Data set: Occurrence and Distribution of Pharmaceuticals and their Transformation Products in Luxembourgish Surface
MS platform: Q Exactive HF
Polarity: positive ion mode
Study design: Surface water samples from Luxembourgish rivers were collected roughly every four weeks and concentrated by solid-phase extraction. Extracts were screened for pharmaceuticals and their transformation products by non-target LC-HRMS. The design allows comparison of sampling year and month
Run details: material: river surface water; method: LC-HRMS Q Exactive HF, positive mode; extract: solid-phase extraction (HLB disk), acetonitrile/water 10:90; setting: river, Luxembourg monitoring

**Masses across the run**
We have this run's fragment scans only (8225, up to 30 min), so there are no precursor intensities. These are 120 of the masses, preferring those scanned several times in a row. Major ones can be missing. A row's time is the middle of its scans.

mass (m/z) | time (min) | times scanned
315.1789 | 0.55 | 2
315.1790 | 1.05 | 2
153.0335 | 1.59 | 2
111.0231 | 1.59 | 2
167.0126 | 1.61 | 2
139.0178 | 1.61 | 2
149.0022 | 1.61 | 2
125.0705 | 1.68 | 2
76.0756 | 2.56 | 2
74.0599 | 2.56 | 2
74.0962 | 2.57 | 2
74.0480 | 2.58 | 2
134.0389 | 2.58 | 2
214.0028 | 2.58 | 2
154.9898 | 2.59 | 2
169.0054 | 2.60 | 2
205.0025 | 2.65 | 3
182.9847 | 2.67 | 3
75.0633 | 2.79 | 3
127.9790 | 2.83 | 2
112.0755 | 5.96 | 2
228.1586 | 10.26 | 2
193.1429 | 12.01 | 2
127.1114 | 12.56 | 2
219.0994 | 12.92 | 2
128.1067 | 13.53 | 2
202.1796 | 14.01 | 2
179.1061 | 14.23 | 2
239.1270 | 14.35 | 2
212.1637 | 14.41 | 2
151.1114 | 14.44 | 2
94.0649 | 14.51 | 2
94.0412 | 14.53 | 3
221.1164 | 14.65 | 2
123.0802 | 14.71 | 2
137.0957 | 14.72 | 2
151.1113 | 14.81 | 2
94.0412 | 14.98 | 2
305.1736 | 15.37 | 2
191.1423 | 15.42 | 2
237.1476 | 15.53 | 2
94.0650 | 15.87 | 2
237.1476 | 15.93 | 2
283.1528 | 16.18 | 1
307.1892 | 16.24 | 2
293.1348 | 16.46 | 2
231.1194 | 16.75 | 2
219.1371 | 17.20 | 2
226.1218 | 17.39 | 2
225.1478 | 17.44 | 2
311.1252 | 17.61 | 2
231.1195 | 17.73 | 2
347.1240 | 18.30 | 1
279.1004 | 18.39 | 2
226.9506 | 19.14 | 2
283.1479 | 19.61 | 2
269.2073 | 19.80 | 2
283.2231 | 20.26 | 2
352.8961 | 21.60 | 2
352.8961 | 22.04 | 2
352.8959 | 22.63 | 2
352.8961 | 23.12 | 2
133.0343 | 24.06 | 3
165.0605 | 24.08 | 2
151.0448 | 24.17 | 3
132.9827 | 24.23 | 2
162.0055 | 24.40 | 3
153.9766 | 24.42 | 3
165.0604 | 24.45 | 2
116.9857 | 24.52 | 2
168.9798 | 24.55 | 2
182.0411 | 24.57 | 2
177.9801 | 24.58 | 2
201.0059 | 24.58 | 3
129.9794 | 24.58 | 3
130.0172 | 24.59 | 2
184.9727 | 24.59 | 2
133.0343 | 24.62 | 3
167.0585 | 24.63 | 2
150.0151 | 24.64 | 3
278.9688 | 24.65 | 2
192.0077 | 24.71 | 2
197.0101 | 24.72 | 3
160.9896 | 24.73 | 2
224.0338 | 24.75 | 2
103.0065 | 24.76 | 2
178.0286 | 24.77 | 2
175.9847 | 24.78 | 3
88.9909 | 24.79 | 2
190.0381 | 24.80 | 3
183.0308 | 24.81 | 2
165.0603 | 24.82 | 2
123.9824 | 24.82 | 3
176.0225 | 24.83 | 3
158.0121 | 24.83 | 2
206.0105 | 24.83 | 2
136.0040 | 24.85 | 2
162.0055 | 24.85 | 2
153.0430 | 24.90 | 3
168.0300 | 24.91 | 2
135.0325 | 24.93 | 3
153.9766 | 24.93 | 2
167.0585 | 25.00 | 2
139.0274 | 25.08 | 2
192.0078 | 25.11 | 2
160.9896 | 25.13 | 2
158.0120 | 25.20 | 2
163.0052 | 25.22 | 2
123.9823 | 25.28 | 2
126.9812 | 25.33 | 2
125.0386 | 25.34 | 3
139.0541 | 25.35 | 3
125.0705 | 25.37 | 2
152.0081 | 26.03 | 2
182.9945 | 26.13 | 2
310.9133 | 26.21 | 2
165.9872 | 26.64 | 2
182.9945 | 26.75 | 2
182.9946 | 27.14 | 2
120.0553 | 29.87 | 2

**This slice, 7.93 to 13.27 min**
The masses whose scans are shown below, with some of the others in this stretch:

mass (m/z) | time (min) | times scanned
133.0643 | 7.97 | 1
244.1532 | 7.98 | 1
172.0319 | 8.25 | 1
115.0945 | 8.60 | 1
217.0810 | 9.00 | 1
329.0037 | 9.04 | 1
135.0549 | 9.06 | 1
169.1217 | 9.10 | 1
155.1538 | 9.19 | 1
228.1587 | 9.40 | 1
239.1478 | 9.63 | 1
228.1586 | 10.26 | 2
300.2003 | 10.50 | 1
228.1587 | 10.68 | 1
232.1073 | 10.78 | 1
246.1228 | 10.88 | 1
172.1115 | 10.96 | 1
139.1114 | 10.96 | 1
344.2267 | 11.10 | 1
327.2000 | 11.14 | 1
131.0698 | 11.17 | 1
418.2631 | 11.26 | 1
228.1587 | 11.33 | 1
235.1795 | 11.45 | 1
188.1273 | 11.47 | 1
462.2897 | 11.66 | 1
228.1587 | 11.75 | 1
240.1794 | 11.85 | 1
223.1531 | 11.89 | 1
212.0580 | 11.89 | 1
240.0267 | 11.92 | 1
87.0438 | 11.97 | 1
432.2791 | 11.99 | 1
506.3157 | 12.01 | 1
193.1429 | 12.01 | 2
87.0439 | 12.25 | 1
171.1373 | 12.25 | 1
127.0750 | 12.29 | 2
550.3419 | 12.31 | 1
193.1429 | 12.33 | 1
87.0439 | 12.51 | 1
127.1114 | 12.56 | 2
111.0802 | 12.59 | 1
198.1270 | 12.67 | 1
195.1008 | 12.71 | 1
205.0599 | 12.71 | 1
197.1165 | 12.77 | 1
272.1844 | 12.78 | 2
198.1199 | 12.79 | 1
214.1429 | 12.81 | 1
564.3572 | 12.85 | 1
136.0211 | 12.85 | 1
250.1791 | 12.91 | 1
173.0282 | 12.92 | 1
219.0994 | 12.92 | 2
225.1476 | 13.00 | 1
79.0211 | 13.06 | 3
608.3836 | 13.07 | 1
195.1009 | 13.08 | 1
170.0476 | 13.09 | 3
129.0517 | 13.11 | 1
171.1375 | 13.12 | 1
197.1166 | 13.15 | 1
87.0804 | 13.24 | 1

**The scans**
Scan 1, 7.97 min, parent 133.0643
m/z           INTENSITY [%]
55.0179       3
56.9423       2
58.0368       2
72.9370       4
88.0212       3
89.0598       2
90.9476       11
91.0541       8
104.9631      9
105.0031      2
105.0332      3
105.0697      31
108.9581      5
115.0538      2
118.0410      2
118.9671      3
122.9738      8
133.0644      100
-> Ion C9H9O+, likely [M+H]+ of C9H8O; structure open.

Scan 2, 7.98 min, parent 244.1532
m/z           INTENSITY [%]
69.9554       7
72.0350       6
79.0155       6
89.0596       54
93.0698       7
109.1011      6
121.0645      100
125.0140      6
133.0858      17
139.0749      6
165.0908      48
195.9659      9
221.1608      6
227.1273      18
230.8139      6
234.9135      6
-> Tentatively 2-[2-(2-phenoxyethoxy)ethoxy]ethanol, OCCOCCOCCOc1ccccc1 (C12H18O4, [M+NH4]+).
Peaks: m/z 89.0596 C4H9O2+; m/z 93.0698 C7H9+; m/z 109.1011 C8H13+; m/z 121.0645 C8H9O+; m/z 133.0858 C6H13O3+; m/z 139.0749 C8H11O2+; m/z 165.0908 C10H13O2+; m/z 227.1273 C12H19O4+ (loss of NH3)
Structure candidates for C12H18O4 [M+NH4]+, most likely first: 2-[2-(2-phenoxyethoxy)ethoxy]ethanol, OCCOCCOCCOc1ccccc1: 0.62; something else: 0.38

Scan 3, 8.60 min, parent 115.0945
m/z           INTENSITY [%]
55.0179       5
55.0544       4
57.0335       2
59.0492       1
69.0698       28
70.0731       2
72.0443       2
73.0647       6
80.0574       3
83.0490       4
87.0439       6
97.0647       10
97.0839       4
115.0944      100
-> Precursor loses H2O to 97.0839, H2O + NH3 to 80.0574. No confident formula. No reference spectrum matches.

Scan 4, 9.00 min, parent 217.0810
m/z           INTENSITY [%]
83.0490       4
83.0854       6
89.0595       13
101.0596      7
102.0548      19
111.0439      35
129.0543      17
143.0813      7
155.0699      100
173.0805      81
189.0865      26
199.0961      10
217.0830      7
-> Ion C8H13N2O5+, likely [M+H]+ of C8H12N2O5; structure open.

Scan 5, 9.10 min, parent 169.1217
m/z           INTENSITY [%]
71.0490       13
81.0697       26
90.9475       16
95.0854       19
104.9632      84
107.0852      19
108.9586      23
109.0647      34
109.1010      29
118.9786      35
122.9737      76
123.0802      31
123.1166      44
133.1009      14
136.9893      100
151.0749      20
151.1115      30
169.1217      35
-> Ion C10H17O2+, likely [M+H]+ of C10H16O2; structure open.

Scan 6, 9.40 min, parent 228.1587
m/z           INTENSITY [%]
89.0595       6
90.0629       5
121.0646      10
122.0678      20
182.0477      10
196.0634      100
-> Small ions: 89.0595 C4H9O2+. No confident formula. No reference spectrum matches.

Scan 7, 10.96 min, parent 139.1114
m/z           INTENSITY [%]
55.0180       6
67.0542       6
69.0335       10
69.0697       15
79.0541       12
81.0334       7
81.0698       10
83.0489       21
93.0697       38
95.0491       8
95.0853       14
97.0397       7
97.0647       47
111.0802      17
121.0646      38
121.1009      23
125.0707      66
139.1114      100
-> The ion is C9H15O+.
Peaks: m/z 55.0180 C3H3O+ (loss of C6H12); m/z 67.0542 C5H7+ (loss of C4H8O); m/z 69.0335 C4H5O+ (loss of C5H10); m/z 69.0697 C5H9+ (loss of C4H6O); m/z 79.0541 C6H7+ (loss of C3H8O); m/z 81.0334 C5H5O+ (loss of C4H10); m/z 81.0698 C6H9+ (loss of C3H6O); m/z 83.0489 C5H7O+ (loss of C4H8); m/z 93.0697 C7H9+ (loss of C2H6O); m/z 95.0491 C6H7O+ (loss of C3H8); m/z 95.0853 C7H11+ (loss of C2H4O); m/z 97.0647 C6H9O+ (loss of C3H6); m/z 111.0802 C7H11O+ (loss of C2H4); m/z 121.1009 C9H13+ (loss of H2O); m/z 139.1114 precursor

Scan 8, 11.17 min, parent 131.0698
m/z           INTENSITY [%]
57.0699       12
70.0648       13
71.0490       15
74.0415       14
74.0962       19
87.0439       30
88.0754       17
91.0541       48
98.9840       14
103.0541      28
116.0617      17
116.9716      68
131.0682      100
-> Precursor loses C2H4O2 to 71.0490, C2H2O3 to 57.0699. Small ions: 87.0439 C4H7O2+, 71.0490 C4H7O+, 70.0648 C4H8N+, 57.0699 C4H9+. Often a marker: 70.0648 (proline immonium); isomers are possible. No confident formula. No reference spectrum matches.

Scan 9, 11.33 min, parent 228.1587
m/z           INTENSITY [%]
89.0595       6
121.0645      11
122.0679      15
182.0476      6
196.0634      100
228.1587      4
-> Small ions: 89.0595 C4H9O2+. No confident formula. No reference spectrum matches.

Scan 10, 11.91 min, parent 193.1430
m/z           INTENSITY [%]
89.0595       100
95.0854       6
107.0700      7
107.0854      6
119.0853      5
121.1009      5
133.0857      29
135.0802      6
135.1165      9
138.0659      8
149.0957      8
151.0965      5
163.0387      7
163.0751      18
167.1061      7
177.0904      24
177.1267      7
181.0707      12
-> Ion C9H21O4+, likely [M+H]+ of C9H20O4; structure open.
Peaks: m/z 89.0595 C4H9O2+; m/z 95.0854 C7H11+; m/z 107.0700 C4H11O3+ (loss of C5H10O); m/z 107.0854 C8H11+; m/z 121.1009 C9H13+; m/z 133.0857 C6H13O3+ (loss of C3H8O); m/z 151.0965 C6H15O4+ (loss of C3H6)

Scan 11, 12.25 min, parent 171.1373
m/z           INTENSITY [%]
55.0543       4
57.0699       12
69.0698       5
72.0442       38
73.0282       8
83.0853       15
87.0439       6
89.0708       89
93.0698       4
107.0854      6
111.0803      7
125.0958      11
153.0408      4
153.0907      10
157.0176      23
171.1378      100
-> Ion C10H19O2+, likely [M+H]+ of C10H18O2; structure open.

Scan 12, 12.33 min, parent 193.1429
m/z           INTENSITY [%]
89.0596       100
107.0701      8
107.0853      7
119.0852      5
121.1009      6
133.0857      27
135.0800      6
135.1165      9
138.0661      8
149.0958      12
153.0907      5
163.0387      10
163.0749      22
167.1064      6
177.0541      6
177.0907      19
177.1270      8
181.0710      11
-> Ion C9H21O4+, likely [M+H]+ of C9H20O4; structure open.
Peaks: m/z 89.0596 C4H9O2+; m/z 107.0701 C4H11O3+ (loss of C5H10O); m/z 107.0853 C8H11+; m/z 121.1009 C9H13+; m/z 133.0857 C6H13O3+ (loss of C3H8O)

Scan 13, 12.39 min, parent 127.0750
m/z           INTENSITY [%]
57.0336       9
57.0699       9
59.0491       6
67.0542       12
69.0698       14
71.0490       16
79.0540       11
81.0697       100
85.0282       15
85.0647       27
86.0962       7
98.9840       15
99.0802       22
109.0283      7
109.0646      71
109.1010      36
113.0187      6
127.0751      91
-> Ion C7H11O2+, likely [M+H]+ of C7H10O2; structure open.
Peaks: m/z 57.0336 C3H5O+ (loss of C4H6O); m/z 57.0699 C4H9+ (loss of C3H2O2); m/z 59.0491 C3H7O+ (loss of C4H4O); m/z 67.0542 C5H7+ (loss of C2H4O2); m/z 69.0698 C5H9+ (loss of C2H2O2); m/z 71.0490 C4H7O+ (loss of C3H4O); m/z 79.0540 C6H7+ (loss of CH4O2); m/z 81.0697 C6H9+ (loss of CH2O2); m/z 85.0282 C4H5O2+ (loss of C3H6); m/z 85.0647 C5H9O+ (loss of C2H2O); m/z 99.0802 C6H11O+ (loss of CO); m/z 109.0646 C7H9O+ (loss of H2O); m/z 127.0751 precursor
Structure candidates for C7H10O2 [M+H]+, most likely first: 5-methylhex-4-ene-2,3-dione, CC(=O)C(=O)C=C(C)C: 0.12; 2-oxohept-3-enal, CCCC=CC(=O)C=O: 0.06; CC1CC(C)C(=O)C1=O: 0.06; 2-methylhex-2-enedial, CC(C=O)=CCCC=O: 0.05; something else: 0.71

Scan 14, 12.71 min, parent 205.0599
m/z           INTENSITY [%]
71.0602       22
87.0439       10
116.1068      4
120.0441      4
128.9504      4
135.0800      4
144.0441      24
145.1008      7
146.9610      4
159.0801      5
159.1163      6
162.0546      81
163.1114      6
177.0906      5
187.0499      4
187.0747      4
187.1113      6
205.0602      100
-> Ion formula probably C10H9N2O3+.
Peaks: m/z 120.0441 C7H6NO+ (loss of C3H3NO2); m/z 144.0441 C9H6NO+ (loss of CH3NO2); m/z 162.0546 C9H8NO2+ (loss of HNCO); m/z 187.0499 C10H7N2O2+ (loss of H2O); m/z 205.0602 precursor

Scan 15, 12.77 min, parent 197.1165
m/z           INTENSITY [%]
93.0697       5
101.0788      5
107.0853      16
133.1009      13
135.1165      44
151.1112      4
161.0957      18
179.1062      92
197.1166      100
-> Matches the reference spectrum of Loliolide. Formula C11H16O3, ion [M+H]+, structure CC1(C)CC(O)CC2(C)OC(=O)C=C12.
Peaks: m/z 93.0697 C7H9+; m/z 107.0853 C8H11+ (loss of C3H6O3); m/z 133.1009 C10H13+ (loss of CH2O2 + H2O); m/z 135.1165 C10H15+ (loss of CH2O3); m/z 151.1112 C10H15O+ (loss of CH2O2); m/z 161.0957 C11H13O+ (loss of 2 H2O); m/z 179.1062 C11H15O2+ (loss of H2O); m/z 197.1166 precursor

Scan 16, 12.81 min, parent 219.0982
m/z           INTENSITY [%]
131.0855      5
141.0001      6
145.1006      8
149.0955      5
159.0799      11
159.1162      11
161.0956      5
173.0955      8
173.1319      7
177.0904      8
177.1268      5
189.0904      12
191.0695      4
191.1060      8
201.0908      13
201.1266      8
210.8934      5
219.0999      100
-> Ion formula probably C11H16NaO3+. Another ion of the same compound would help confirm this.

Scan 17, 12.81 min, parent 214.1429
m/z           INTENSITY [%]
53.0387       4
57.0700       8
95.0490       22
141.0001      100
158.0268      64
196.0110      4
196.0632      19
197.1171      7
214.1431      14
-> Elutes with scan 15, and together they fit one molecule, C11H16O3, as [M+H]+ there and [M+NH4]+ here. That would make the ion C11H20NO3+.

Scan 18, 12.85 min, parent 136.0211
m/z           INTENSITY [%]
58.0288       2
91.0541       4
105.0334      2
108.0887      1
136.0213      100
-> Ion formula probably C7H6NS+.

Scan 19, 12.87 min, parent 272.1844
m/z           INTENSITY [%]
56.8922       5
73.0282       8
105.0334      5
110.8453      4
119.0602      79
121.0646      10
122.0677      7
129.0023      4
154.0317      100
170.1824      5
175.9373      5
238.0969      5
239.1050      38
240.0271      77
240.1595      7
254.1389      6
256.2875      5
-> Small ions: 119.0602 C7H7N2+, 73.0282 C3H5O2+. No confident formula. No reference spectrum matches.

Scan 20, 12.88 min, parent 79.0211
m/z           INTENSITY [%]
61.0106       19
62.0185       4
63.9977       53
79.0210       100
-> [M+H]+ of C2H6OS: Dimethyl sulfoxide, C[S+](C)[O-].
Peaks: m/z 61.0106 C2H5S+ (loss of H2O); m/z 79.0210 precursor
Structure candidates for C2H6OS [M+H]+, most likely first: Dimethyl sulfoxide, C[S+](C)[O-]: 0.90; something else: 0.10

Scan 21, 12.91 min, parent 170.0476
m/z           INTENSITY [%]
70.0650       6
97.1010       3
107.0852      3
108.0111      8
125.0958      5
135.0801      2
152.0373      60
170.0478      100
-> Likely 2-(2-hydroxyethylamino)ethanesulfonic acid, O=S(=O)(O)CCNCCO (C4H11NO4S, [M+H]+).
Peaks: m/z 70.0650 C4H8N+; m/z 108.0111 C2H6NO2S+ (loss of C2H6O2); m/z 152.0373 C4H10NO3S+ (loss of H2O); m/z 170.0478 precursor
Structure candidates for C4H11NO4S [M+H]+, most likely first: 2-(2-hydroxyethylamino)ethanesulfonic acid, O=S(=O)(O)CCNCCO: 0.74; something else: 0.26

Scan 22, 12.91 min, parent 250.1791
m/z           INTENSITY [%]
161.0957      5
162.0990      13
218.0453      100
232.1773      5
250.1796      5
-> Ion formula probably C15H24NO2+. A better scan would help confirm this. Much of the strong signal is not assigned to this ion.

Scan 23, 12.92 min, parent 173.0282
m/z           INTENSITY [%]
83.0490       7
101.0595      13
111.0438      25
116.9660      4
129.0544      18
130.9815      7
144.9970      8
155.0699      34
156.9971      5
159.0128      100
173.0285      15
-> Small ions: 111.0438 C6H7O2+, 101.0595 C5H9O2+, 83.0490 C5H7O+. No confident formula. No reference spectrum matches.

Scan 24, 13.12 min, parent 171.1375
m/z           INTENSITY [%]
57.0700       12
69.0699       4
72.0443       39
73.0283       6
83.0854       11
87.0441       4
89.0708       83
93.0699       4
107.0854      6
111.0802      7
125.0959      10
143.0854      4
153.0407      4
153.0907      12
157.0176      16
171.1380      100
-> Ion C10H19O2+, likely [M+H]+ of C10H18O2; structure open.

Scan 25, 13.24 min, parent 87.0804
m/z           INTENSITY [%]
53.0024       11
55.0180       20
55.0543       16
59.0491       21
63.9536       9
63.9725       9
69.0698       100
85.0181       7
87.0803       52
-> Ion C5H11O+, likely [M+H]+ of C5H10O; structure open.
Peaks: m/z 55.0543 C4H7+ (loss of CH4O); m/z 59.0491 C3H7O+ (loss of C2H4); m/z 69.0698 C5H9+ (loss of H2O); m/z 87.0803 precursor
Structure candidates for C5H10O [M+H]+, most likely first: Pentanal, CCCCC=O: 0.19; Cyclopentanol, OC1CCCC1: 0.06; 1-Penten-3-ol, C=CC(O)CC: 0.05; Tetrahydropyran, C1CCOCC1: 0.05; something else: 0.65

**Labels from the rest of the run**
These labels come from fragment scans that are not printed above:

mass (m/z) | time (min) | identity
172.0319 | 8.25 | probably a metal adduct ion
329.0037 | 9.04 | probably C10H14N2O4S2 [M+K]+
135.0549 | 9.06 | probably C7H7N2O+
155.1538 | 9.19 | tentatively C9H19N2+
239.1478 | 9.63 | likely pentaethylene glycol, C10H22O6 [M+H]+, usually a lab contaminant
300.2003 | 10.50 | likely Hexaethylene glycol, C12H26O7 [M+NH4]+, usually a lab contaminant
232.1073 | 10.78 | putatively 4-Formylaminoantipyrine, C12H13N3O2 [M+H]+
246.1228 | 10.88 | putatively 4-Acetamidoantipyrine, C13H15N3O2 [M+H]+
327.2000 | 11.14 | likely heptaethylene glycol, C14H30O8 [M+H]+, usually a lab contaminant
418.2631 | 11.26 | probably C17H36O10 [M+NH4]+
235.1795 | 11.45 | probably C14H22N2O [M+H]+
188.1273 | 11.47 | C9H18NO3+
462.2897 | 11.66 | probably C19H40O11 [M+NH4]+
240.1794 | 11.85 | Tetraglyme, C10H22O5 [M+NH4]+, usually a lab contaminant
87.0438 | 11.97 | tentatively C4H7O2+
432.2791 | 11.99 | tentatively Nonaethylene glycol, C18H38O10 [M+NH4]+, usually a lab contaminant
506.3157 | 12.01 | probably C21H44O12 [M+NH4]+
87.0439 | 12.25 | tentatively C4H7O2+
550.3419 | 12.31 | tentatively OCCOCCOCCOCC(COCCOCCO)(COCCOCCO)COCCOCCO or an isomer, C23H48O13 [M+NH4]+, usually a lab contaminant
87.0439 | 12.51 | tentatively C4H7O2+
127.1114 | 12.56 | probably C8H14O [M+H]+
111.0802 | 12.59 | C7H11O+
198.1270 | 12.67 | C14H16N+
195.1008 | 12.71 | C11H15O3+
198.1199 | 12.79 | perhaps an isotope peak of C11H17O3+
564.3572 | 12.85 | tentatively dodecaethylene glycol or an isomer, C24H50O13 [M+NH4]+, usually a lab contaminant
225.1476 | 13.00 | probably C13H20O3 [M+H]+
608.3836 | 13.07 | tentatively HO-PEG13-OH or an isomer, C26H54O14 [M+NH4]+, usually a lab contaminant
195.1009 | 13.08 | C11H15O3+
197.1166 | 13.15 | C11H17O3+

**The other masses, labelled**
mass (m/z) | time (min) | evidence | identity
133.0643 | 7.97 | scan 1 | probably C9H8O [M+H]+
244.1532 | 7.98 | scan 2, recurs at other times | tentatively 2-[2-(2-phenoxyethoxy)ethoxy]ethanol, C12H18O4 [M+NH4]+, usually a lab contaminant (perhaps background, or a peak's tail)
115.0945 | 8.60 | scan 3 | not assigned
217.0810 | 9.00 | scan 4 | probably C8H12N2O5 [M+H]+
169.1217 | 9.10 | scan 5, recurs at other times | probably C10H16O2 [M+H]+ (perhaps background, or a peak's tail)
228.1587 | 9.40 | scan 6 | not assigned
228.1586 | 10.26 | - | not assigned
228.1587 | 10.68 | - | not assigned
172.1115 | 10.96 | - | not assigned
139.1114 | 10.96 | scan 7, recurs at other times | C9H15O+ (perhaps background, or a peak's tail)
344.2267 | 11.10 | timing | probably [M+NH4]+ of the molecule that gives 327.2000 (likely heptaethylene glycol), usually a lab contaminant
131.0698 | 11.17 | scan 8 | not assigned
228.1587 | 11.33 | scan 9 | not assigned
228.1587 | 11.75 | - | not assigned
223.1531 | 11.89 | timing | probably [M+H]+ of the molecule that gives 240.1794 (Tetraglyme), usually a lab contaminant
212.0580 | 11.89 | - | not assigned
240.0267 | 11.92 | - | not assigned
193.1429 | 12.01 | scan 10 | probably C9H20O4 [M+H]+
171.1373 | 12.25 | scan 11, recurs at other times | probably C10H18O2 [M+H]+ (perhaps background, or a peak's tail)
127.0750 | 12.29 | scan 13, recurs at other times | probably C7H10O2 [M+H]+ (perhaps background, or a peak's tail)
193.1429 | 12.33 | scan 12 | probably C9H20O4 [M+H]+
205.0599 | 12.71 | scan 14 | tentatively C10H9N2O3+
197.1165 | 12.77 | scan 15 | putatively Loliolide, C11H16O3 [M+H]+
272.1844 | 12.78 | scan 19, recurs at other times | not assigned (perhaps background, or a peak's tail)
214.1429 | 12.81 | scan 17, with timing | probably [M+NH4]+ of the molecule that gives 197.1165 (putatively Loliolide)
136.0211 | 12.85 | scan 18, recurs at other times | tentatively C7H6NS+ (perhaps background, or a peak's tail)
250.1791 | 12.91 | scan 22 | tentatively C15H24NO2+ (the spectrum may be mixed)
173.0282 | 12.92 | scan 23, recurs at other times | not assigned (perhaps background, or a peak's tail)
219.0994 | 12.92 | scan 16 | tentatively C11H16NaO3+
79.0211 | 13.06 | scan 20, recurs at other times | Dimethyl sulfoxide, C2H6OS [M+H]+, usually a lab contaminant (perhaps background, or a peak's tail)
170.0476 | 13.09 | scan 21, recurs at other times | likely 2-(2-hydroxyethylamino)ethanesulfonic acid, C4H11NO4S [M+H]+ (perhaps background, or a peak's tail)
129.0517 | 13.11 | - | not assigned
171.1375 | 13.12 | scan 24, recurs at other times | probably C10H18O2 [M+H]+ (perhaps background, or a peak's tail)
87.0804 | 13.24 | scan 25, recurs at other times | probably C5H10O [M+H]+ (perhaps background, or a peak's tail)

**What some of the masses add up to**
- At 11.14 min, 2 masses probably come from one molecule, likely heptaethylene glycol (C14H30O8), usually a lab contaminant: 327.2000 [M+H]+ and 344.2267 [M+NH4]+.
- At 11.85 min, 2 masses probably come from one molecule, Tetraglyme (C10H22O5), usually a lab contaminant: 240.1794 [M+NH4]+ and 223.1531 [M+H]+.
- At 12.77 min, 2 masses probably come from one molecule, putatively Loliolide (C11H16O3): 197.1165 [M+H]+ and 214.1429 [M+NH4]+.